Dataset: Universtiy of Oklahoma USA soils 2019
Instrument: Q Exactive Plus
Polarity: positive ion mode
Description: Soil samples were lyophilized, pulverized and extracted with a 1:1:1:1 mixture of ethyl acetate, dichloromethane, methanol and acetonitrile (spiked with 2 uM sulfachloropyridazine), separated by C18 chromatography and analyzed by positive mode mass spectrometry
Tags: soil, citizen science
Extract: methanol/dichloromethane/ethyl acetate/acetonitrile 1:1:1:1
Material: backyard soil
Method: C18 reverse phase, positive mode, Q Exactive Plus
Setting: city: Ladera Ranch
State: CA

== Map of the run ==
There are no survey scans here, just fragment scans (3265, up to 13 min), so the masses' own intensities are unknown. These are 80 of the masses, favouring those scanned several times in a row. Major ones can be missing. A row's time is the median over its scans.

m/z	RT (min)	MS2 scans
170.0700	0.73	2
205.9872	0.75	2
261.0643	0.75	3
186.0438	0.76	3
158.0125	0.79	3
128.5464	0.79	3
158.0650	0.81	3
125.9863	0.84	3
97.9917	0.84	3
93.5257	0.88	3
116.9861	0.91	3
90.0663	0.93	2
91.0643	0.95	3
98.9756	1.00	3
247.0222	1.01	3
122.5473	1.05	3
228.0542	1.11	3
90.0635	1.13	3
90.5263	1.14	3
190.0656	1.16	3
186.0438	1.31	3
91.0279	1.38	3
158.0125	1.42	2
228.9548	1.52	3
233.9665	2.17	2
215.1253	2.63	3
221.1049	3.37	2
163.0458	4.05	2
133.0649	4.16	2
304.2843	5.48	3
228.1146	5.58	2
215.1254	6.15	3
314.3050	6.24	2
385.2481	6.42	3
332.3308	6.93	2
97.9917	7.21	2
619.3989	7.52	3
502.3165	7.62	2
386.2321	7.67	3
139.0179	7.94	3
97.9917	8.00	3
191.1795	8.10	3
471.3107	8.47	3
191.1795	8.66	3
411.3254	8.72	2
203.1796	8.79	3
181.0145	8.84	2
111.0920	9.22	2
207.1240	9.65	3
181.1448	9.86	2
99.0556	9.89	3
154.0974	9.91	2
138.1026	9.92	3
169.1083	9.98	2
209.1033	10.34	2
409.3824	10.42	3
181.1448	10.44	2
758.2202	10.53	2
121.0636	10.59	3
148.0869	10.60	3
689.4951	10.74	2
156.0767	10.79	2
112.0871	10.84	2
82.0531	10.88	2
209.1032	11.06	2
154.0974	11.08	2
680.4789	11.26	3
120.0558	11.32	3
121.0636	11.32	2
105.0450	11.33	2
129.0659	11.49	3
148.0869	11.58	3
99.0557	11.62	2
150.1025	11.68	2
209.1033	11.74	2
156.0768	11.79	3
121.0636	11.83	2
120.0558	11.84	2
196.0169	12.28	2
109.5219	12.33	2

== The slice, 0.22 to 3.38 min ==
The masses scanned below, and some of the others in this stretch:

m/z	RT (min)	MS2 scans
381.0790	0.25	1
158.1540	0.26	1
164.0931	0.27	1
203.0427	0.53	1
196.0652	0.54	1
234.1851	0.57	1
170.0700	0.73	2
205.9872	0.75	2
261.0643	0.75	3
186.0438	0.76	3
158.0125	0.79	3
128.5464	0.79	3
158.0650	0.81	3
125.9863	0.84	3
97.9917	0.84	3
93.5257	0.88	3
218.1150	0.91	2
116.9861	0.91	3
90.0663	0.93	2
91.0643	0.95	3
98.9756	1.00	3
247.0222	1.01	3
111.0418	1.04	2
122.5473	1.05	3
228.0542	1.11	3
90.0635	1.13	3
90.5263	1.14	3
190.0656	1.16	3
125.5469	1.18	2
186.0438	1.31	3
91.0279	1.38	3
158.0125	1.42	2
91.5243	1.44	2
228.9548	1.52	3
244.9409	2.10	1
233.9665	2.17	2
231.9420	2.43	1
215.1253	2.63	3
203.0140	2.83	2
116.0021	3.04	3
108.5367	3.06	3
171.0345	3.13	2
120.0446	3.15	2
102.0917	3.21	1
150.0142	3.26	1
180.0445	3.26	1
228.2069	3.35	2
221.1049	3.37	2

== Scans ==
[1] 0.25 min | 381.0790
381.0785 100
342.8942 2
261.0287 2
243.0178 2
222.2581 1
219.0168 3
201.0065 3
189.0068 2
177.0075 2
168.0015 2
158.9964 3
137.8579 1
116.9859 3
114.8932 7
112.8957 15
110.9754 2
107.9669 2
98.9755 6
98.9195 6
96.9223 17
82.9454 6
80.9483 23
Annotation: Reads as inorganic or metal-containing ion. (p = 0.65)

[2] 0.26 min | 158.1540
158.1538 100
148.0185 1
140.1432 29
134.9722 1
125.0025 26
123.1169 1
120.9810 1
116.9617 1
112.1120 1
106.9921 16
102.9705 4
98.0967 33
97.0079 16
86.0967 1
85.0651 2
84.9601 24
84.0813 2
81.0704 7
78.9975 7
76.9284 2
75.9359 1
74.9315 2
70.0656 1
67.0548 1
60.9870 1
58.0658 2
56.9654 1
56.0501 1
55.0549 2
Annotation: Ion C9H20NO+, likely [M+H]+ of C9H19NO; structure open.

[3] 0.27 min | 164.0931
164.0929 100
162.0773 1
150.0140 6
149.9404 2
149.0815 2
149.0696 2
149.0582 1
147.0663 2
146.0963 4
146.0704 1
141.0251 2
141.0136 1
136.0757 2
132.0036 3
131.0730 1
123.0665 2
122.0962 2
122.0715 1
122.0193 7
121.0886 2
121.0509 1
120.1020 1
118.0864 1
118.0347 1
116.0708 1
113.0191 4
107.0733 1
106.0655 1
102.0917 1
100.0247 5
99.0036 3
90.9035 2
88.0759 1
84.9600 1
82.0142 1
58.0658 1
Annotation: Ion C7H10N5+, likely [M+H]+ of C7H9N5; structure open.

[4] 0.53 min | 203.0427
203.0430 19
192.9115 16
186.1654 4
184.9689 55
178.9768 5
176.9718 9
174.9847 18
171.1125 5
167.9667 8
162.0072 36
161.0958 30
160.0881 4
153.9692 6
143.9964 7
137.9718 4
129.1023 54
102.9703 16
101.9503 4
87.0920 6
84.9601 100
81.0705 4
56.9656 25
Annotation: Reads as inorganic or metal-containing ion. (p = 0.65)

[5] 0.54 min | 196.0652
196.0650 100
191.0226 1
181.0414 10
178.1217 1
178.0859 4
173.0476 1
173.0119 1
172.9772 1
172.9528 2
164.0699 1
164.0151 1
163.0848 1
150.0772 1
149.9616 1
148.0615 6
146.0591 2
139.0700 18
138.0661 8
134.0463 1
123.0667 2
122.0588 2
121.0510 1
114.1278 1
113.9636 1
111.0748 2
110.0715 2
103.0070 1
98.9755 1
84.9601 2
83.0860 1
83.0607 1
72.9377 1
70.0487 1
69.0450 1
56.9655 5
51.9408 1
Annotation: Losses from the precursor: CH4S to 148.0615. Fragments with one fitting formula: 134.0463 C5H4N5+, 123.0667 C5H7N4+, 110.0715 C5H8N3+, 69.0450 C3H5N2+. Formula: undetermined. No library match.

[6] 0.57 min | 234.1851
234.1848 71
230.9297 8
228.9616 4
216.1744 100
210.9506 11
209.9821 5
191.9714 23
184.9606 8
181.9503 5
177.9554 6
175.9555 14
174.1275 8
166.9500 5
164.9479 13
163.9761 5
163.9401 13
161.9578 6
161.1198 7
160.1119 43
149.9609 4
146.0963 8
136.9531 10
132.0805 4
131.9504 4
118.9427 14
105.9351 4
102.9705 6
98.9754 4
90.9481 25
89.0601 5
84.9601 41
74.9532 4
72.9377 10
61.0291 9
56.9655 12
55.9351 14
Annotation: Ion C15H24NO+, likely [M+H]+ of C15H23NO; structure open.

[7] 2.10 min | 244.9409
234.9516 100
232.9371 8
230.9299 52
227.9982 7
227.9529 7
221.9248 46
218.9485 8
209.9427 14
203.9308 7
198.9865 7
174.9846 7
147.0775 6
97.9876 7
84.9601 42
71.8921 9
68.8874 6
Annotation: Reads as inorganic or metal-containing ion. (p = 0.80)

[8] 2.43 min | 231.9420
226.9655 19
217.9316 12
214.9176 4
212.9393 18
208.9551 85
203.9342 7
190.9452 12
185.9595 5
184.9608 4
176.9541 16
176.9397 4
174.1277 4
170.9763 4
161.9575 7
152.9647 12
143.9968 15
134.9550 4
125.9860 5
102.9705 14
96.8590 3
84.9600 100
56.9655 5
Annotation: Reads as inorganic or metal-containing ion. (p = 0.80)

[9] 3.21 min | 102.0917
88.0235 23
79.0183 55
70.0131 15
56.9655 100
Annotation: Ion formula probably C5H12NO+. The call may need more than this one scan. Some main peaks are unassigned, so the spectrum may be mixed.

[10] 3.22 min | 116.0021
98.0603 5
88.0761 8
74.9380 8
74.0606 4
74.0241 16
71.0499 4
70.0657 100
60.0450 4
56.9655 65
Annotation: Formula: undetermined. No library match.

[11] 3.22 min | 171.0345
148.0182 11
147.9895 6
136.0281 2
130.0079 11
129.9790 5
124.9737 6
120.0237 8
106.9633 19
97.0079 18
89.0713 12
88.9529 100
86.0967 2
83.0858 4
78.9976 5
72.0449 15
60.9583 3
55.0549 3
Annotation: Formula: undetermined. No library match.

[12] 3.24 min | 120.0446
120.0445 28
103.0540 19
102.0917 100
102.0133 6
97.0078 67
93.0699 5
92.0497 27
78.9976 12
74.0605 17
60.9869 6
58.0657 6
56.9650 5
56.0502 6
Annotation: Ion formula probably C7H6NO+. The call may need more than this one scan.

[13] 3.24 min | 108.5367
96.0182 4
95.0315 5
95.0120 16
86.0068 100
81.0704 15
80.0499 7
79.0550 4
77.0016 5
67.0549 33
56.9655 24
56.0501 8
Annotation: Formula: undetermined. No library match.

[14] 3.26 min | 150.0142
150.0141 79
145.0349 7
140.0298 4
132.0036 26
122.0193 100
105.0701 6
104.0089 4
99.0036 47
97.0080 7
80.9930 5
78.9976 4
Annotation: Losses from the precursor: H2O to 132.0036, CO to 122.0193. Formula: undetermined. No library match.

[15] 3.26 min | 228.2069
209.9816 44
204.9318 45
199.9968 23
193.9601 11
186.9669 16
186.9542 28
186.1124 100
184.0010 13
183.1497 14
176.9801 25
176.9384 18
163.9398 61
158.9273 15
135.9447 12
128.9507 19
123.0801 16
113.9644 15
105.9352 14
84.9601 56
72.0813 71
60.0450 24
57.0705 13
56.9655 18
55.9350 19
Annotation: Ion formula probably C12H26N3O+. The call may need more than this one scan.

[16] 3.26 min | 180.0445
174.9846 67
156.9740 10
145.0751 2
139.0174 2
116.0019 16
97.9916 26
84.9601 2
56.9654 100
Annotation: Likely calcium adduct ion: CaC6H10N3O+. (p = 0.59)

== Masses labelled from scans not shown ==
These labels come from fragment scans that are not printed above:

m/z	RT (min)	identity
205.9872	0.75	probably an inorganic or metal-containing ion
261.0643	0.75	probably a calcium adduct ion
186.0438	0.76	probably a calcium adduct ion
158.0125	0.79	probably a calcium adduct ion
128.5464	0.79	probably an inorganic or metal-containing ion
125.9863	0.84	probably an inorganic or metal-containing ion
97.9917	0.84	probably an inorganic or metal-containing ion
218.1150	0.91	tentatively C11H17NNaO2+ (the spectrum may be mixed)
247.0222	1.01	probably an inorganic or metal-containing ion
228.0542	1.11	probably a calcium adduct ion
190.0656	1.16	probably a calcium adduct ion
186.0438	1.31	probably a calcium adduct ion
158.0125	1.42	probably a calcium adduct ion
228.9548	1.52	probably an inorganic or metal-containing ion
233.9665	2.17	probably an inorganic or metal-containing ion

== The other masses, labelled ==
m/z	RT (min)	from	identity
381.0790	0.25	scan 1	probably an inorganic or metal-containing ion
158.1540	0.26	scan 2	probably C9H19NO [M+H]+
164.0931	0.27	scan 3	probably C7H9N5 [M+H]+
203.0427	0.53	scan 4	probably an inorganic or metal-containing ion
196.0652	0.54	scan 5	unassigned
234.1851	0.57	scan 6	probably C15H23NO [M+H]+
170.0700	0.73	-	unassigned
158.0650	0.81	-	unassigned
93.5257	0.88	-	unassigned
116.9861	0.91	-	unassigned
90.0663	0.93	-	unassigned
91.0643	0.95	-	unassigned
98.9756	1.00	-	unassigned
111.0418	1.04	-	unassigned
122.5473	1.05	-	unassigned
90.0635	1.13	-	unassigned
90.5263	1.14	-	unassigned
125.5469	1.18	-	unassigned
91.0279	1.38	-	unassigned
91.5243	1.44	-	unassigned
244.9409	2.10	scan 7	probably an inorganic or metal-containing ion
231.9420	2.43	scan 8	probably an inorganic or metal-containing ion
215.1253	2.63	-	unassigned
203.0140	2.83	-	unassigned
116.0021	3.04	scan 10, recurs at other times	unassigned (perhaps background, or a peak's tail)
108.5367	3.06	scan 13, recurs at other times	unassigned (perhaps background, or a peak's tail)
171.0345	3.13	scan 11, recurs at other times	unassigned (perhaps background, or a peak's tail)
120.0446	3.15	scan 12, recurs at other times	tentatively C7H6NO+ (perhaps background, or a peak's tail)
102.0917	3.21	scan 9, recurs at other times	tentatively C5H12NO+ (the spectrum may be mixed) (perhaps background, or a peak's tail)
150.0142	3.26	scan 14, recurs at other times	unassigned (perhaps background, or a peak's tail)
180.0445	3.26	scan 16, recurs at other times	probably a calcium adduct ion (perhaps background, or a peak's tail)
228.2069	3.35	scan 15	tentatively C12H26N3O+
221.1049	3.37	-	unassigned